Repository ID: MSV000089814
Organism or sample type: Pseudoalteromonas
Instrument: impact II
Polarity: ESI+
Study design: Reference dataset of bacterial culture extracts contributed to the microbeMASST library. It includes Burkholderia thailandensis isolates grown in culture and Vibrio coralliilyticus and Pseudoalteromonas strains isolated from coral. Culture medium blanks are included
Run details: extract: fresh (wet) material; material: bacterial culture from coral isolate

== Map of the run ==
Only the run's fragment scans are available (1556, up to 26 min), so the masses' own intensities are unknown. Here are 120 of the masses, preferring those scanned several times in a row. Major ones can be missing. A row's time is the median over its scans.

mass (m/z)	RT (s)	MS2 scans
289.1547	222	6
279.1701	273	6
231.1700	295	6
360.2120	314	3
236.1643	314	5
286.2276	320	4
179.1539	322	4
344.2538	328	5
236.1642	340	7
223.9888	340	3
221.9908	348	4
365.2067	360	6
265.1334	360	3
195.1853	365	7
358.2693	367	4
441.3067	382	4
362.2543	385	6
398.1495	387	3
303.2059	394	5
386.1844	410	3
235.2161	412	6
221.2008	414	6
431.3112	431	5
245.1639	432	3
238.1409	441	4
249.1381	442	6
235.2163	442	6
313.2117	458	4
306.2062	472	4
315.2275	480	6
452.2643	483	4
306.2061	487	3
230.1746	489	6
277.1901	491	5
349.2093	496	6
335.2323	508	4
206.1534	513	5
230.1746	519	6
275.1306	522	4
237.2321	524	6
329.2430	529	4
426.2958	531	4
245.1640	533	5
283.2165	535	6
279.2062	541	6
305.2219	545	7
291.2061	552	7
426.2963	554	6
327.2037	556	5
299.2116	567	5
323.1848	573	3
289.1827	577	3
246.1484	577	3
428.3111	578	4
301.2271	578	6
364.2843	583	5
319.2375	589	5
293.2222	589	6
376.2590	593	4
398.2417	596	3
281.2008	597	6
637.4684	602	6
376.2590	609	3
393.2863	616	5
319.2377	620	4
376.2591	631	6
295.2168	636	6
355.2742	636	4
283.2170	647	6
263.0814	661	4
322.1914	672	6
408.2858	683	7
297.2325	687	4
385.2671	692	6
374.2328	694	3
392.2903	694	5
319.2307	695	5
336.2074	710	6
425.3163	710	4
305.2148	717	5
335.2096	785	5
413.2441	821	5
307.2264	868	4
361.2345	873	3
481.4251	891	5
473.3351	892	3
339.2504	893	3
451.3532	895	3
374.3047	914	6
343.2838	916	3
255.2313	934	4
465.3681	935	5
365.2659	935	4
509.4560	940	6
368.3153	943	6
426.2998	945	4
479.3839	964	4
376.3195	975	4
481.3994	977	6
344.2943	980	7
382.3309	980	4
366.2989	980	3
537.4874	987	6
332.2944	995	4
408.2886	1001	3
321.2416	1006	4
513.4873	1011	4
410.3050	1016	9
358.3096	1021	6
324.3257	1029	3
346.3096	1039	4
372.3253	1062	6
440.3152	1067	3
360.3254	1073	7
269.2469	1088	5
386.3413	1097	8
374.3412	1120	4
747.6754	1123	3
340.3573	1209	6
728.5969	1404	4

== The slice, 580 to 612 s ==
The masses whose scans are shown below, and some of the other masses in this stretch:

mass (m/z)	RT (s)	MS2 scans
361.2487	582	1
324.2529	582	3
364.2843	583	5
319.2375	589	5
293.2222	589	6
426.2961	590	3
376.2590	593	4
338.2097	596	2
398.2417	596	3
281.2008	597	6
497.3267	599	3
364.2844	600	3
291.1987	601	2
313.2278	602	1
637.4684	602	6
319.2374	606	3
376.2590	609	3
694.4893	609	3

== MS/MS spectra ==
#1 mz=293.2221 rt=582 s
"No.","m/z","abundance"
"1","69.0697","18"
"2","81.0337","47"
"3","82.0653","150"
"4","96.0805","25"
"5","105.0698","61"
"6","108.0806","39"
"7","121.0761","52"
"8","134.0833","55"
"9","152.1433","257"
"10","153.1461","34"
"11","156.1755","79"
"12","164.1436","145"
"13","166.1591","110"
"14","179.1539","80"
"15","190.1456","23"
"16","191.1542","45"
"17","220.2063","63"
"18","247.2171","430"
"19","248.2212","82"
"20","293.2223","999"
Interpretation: Ion formula C17H29N2O2+; adduct and structure open.
Assigned peaks:
m/z 293.2223 C17H29N2O2+ (precursor)
m/z 247.2171 C16H27N2+ (loss of CH2O2)
m/z 220.2063 C15H26N+ (loss of C2H3NO2)
m/z 191.1542 C12H19N2+
m/z 179.1539 C11H19N2+
m/z 166.1591 C11H20N+
m/z 164.1436 C11H18N+
m/z 152.1433 C10H18N+
m/z 134.0833 C8H10N2+•
m/z 121.0761 C7H9N2+
m/z 108.0806 C7H10N+
m/z 105.0698 C8H9+
m/z 96.0805 C6H10N+
m/z 82.0653 C5H8N+
m/z 81.0337 C5H5O+
m/z 69.0697 C5H9+

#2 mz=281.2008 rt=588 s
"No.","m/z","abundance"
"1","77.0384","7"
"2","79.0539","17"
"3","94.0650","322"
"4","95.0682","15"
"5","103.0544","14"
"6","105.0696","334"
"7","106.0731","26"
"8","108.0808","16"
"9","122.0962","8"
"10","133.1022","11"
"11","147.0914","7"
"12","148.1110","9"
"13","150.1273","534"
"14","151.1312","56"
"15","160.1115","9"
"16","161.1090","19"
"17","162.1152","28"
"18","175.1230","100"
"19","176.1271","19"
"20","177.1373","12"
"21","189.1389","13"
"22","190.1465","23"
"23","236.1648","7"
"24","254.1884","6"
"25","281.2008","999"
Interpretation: Ion C19H25N2+, likely [M+H]+ of C19H24N2; structure open.
Assigned peaks:
m/z 281.2008 C19H25N2+ (precursor)
m/z 175.1230 C11H15N2+
m/z 150.1273 C10H16N+
m/z 105.0696 C8H9+
m/z 94.0650 C6H8N+

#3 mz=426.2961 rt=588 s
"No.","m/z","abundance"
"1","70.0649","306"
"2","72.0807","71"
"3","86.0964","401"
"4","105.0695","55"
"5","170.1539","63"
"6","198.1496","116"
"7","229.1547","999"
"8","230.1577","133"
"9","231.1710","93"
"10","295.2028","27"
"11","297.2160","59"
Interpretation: Ion C22H40N3O5+, likely [M+H]+ of C22H39N3O5; structure open.
Assigned peaks:
m/z 297.2160 C16H29N2O3+
m/z 231.1710 C11H23N2O3+
m/z 229.1547 C11H21N2O3+
m/z 170.1539 C10H20NO+
m/z 105.0695 C8H9+
m/z 86.0964 C5H12N+
m/z 72.0807 C4H10N+
m/z 70.0649 C4H8N+

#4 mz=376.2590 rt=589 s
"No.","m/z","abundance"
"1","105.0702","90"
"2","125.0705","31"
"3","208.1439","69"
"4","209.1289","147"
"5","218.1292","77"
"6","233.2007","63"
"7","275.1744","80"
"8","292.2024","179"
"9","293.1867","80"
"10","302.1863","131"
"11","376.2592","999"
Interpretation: [M+H]+ of C21H33N3O3; best candidate, uncertain: CC(C)(C)C(=O)Nc1cc(NC(=O)C(C)(C)C)cc(NC(=O)C(C)(C)C)c1. Class: Benzene and substituted derivatives.
Candidates for C21H33N3O3 [M+H]+, with the chance of each:
CC(C)(C)C(=O)Nc1cc(NC(=O)C(C)(C)C)cc(NC(=O)C(C)(C)C)c1 0.68
other 0.32
Assigned peaks:
m/z 376.2592 C21H34N3O3+ (precursor)
m/z 302.1863 C17H24N3O2+ (loss of C4H10O)
m/z 293.1867 C16H25N2O3+ (loss of C5H9N)
m/z 292.2024 C16H26N3O2+ (loss of C5H8O)
m/z 275.1744 C16H23N2O2+
m/z 233.2007 C15H25N2+
m/z 218.1292 C12H16N3O+
m/z 209.1289 C11H17N2O2+
m/z 208.1439 C11H18N3O+
m/z 125.0705 C6H9N2O+
m/z 105.0702 C8H9+

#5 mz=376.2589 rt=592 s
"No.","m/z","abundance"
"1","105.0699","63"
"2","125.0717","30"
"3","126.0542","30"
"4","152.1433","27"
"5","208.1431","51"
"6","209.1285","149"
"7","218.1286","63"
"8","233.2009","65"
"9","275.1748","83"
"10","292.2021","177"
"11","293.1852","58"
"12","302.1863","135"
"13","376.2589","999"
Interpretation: [M+H]+ of C21H33N3O3; best candidate, uncertain: CC(C)(C)C(=O)Nc1cc(NC(=O)C(C)(C)C)cc(NC(=O)C(C)(C)C)c1. Class: Benzene and substituted derivatives.
Candidates for C21H33N3O3 [M+H]+, with the chance of each:
CC(C)(C)C(=O)Nc1cc(NC(=O)C(C)(C)C)cc(NC(=O)C(C)(C)C)c1 0.69
other 0.31
Assigned peaks:
m/z 376.2589 C21H34N3O3+ (precursor)
m/z 302.1863 C17H24N3O2+ (loss of C4H10O)
m/z 293.1852 C16H25N2O3+ (loss of C5H9N)
m/z 292.2021 C16H26N3O2+ (loss of C5H8O)
m/z 275.1748 C16H23N2O2+
m/z 233.2009 C15H25N2+
m/z 218.1286 C12H16N3O+
m/z 209.1285 C11H17N2O2+
m/z 152.1433 C10H18N+
m/z 126.0542 C6H8NO2+
m/z 125.0717 C6H9N2O+
m/z 105.0699 C8H9+

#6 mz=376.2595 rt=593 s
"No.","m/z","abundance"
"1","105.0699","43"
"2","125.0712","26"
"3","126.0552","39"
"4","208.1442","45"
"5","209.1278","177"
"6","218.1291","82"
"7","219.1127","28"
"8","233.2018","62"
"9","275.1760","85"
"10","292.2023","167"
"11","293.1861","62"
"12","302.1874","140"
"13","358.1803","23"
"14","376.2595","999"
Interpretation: [M+H]+ of C21H33N3O3; best candidate, uncertain: CC(C)(C)C(=O)Nc1cc(NC(=O)C(C)(C)C)cc(NC(=O)C(C)(C)C)c1.
Candidates for C21H33N3O3 [M+H]+, with the chance of each:
CC(C)(C)C(=O)Nc1cc(NC(=O)C(C)(C)C)cc(NC(=O)C(C)(C)C)c1 0.69
other 0.31
Assigned peaks:
m/z 376.2595 C21H34N3O3+ (precursor)
m/z 302.1874 C19H26O3+•
m/z 293.1861 C16H25N2O3+ (loss of C5H9N)
m/z 292.2023 C16H26N3O2+ (loss of C5H8O)
m/z 275.1760 C16H23N2O2+
m/z 233.2018 C15H25N2+
m/z 219.1127 C12H15N2O2+
m/z 218.1291 C12H16N3O+
m/z 209.1278 C11H17N2O2+
m/z 208.1442 C11H18N3O+
m/z 126.0552 C6H8NO2+
m/z 125.0712 C6H9N2O+
m/z 105.0699 C8H9+

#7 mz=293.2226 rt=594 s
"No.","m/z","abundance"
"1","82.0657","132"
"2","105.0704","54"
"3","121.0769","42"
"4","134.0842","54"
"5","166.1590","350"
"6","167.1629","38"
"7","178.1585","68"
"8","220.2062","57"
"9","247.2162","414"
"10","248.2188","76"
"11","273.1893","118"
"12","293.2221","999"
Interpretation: Best ion formula, uncertain: C17H29N2O2+.
Assigned peaks:
m/z 293.2221 C17H29N2O2+ (precursor)
m/z 247.2162 C16H27N2+ (loss of CH2O2)
m/z 220.2062 C15H26N+ (loss of C2H3NO2)
m/z 178.1585 C12H20N+
m/z 166.1590 C11H20N+
m/z 134.0842 C8H10N2+•
m/z 105.0704 C8H9+
m/z 82.0657 C5H8N+

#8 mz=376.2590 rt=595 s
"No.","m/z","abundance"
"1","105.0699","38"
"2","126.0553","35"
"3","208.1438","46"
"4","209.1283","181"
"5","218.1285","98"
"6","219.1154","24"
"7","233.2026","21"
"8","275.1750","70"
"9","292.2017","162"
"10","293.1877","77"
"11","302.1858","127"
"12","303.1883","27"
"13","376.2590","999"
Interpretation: [M+H]+ of C21H33N3O3; best candidate, uncertain: CC(C)(C)C(=O)Nc1cc(NC(=O)C(C)(C)C)cc(NC(=O)C(C)(C)C)c1. Class: Benzene and substituted derivatives.
Candidates for C21H33N3O3 [M+H]+, with the chance of each:
CC(C)(C)C(=O)Nc1cc(NC(=O)C(C)(C)C)cc(NC(=O)C(C)(C)C)c1 0.70
other 0.30
Assigned peaks:
m/z 376.2590 C21H34N3O3+ (precursor)
m/z 302.1858 C17H24N3O2+ (loss of C4H10O)
m/z 293.1877 C19H23N3+•
m/z 292.2017 C16H26N3O2+ (loss of C5H8O)
m/z 275.1750 C16H23N2O2+
m/z 218.1285 C12H16N3O+
m/z 209.1283 C11H17N2O2+
m/z 208.1438 C11H18N3O+
m/z 126.0553 C6H8NO2+
m/z 105.0699 C8H9+

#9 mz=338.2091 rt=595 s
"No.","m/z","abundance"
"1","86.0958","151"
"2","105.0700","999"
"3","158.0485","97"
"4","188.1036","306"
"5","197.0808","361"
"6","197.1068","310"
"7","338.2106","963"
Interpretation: Small ions: 105.0700 C8H9+, 86.0958 C5H12N+. Often a marker: 86.0958 (leucine or isoleucine immonium); isomers are possible.

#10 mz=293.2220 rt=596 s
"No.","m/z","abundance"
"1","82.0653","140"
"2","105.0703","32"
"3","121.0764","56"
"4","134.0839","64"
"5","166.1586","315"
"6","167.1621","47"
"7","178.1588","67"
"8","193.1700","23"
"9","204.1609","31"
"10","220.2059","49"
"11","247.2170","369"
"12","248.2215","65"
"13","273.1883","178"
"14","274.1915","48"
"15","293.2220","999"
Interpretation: Best ion formula, uncertain: C17H29N2O2+.
Assigned peaks:
m/z 293.2220 C17H29N2O2+ (precursor)
m/z 247.2170 C16H27N2+ (loss of CH2O2)
m/z 220.2059 C15H26N+ (loss of C2H3NO2)
m/z 193.1700 C12H21N2+
m/z 178.1588 C12H20N+
m/z 166.1586 C11H20N+
m/z 134.0839 C8H10N2+•
m/z 121.0764 C7H9N2+
m/z 105.0703 C8H9+
m/z 82.0653 C5H8N+

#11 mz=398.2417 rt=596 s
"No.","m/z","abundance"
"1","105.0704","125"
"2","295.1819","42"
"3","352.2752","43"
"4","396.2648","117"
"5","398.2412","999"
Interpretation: Comes out with scan 4, and the two masses fit one molecule, C21H33N3O3, as [M+H]+ there and [M+Na]+ here. So this ion is probably C21H33N3NaO3+.

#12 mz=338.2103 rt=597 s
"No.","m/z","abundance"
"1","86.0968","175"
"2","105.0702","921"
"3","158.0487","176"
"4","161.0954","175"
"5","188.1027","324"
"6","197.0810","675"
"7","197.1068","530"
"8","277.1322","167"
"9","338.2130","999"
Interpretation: Small ions: 105.0702 C8H9+, 86.0968 C5H12N+. Often a marker: 86.0968 (leucine or isoleucine immonium); isomers are possible.

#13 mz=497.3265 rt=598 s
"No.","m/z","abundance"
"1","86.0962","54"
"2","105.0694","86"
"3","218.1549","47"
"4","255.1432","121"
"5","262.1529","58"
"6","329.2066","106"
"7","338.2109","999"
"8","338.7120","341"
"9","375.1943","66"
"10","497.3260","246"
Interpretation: Small ions: 105.0694 C8H9+, 86.0962 C5H12N+.

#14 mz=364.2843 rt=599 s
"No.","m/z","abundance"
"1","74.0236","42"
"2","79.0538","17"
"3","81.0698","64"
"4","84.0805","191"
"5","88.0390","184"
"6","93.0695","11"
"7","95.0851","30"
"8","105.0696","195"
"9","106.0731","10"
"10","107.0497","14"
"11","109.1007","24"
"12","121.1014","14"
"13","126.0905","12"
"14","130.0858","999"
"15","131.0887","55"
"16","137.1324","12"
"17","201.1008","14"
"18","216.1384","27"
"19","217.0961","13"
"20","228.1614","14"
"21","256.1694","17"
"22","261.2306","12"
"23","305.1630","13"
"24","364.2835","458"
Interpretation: Ion formula C22H38NO3+; adduct and structure open.
Assigned peaks:
m/z 364.2835 C22H38NO3+ (precursor)
m/z 130.0858 C6H12NO2+
m/z 105.0696 C8H9+
m/z 88.0390 C3H6NO2+
m/z 84.0805 C5H10N+
m/z 81.0698 C6H9+
m/z 74.0236 C2H4NO2+

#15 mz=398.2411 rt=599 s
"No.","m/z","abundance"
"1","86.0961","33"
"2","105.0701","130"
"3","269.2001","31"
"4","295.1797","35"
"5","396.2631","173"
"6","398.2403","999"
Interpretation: Appears at about the same time as scan 4, and the two masses fit one molecule, C21H33N3O3, as [M+H]+ there and [M+Na]+ here. That would make the ion C21H33N3NaO3+.
Assigned peaks:
m/z 398.2403 C21H33N3NaO3+ (precursor)
m/z 295.1797 C19H23N2O+
m/z 269.2001 C18H25N2+
m/z 105.0701 C8H9+
m/z 86.0961 C5H12N+

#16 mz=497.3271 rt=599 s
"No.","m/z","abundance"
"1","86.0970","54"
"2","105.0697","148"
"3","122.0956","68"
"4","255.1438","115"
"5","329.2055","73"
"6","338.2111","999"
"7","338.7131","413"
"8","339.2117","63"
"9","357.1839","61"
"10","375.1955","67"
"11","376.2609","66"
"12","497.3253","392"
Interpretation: Small ions: 122.0956 C8H12N+, 105.0697 C8H9+, 86.0970 C5H12N+.

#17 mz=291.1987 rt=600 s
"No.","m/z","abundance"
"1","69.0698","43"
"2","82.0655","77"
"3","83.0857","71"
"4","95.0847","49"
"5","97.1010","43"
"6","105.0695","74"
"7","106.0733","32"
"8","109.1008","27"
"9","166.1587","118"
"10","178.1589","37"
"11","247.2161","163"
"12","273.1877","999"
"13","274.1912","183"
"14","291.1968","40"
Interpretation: Ion C15H31O3S+, likely [M+H]+ of C15H30O3S; structure open.
Assigned peaks:
m/z 291.1968 C15H31O3S+ (precursor)
m/z 273.1877 C15H29O2S+ (loss of H2O)
m/z 105.0695 C8H9+
m/z 97.1010 C7H13+
m/z 95.0847 C7H11+
m/z 83.0857 C6H11+
m/z 69.0698 C5H9+

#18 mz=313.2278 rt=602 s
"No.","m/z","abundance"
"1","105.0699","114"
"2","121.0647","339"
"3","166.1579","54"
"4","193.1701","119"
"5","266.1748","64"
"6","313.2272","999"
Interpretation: Best ion formula, uncertain: C20H29N2O+.
Assigned peaks:
m/z 313.2272 C20H29N2O+ (precursor)
m/z 193.1701 C12H21N2+
m/z 166.1579 C11H20N+
m/z 121.0647 C8H9O+
m/z 105.0699 C8H9+

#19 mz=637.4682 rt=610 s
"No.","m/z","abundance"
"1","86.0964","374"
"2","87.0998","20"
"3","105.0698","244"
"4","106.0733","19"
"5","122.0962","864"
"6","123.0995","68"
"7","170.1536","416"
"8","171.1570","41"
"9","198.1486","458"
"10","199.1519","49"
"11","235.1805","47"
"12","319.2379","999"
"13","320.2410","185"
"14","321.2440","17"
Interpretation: Ion formula C38H61N4O4+; adduct and structure open.
Assigned peaks:
m/z 319.2379 C19H31N2O2+
m/z 235.1805 C14H23N2O+
m/z 198.1486 C11H20NO2+
m/z 170.1536 C10H20NO+
m/z 122.0962 C8H12N+
m/z 105.0698 C8H9+
m/z 86.0964 C5H12N+

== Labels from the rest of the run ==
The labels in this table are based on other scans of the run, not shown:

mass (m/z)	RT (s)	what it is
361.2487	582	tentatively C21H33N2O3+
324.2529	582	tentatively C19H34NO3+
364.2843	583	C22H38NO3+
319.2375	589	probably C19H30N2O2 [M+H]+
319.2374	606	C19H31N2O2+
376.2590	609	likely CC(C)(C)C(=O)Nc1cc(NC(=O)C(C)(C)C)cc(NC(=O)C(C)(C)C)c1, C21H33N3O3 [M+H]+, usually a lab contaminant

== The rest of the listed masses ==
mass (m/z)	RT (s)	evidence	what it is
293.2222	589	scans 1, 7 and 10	C17H29N2O2+
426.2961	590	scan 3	probably C22H39N3O5 [M+H]+
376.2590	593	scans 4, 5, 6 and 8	tentatively CC(C)(C)C(=O)Nc1cc(NC(=O)C(C)(C)C)cc(NC(=O)C(C)(C)C)c1, C21H33N3O3 [M+H]+, usually a lab contaminant
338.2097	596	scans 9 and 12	not assigned
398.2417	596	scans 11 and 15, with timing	probably [M+Na]+ of the molecule that gives 376.2590 (C21H33N3O3), usually a lab contaminant
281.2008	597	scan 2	probably C19H24N2 [M+H]+
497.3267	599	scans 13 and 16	not assigned
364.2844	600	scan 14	C22H38NO3+
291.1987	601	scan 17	probably C15H30O3S [M+H]+
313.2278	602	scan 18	tentatively C20H29N2O+
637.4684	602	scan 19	C38H61N4O4+
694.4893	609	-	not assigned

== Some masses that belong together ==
- At 593 s, 2 masses probably come from one molecule, tentatively CC(C)(C)C(=O)Nc1cc(NC(=O)C(C)(C)C)cc(NC(=O)C(C)(C)C)c1 (C21H33N3O3), usually a lab contaminant: 376.2590 [M+H]+ and 398.2417 [M+Na]+.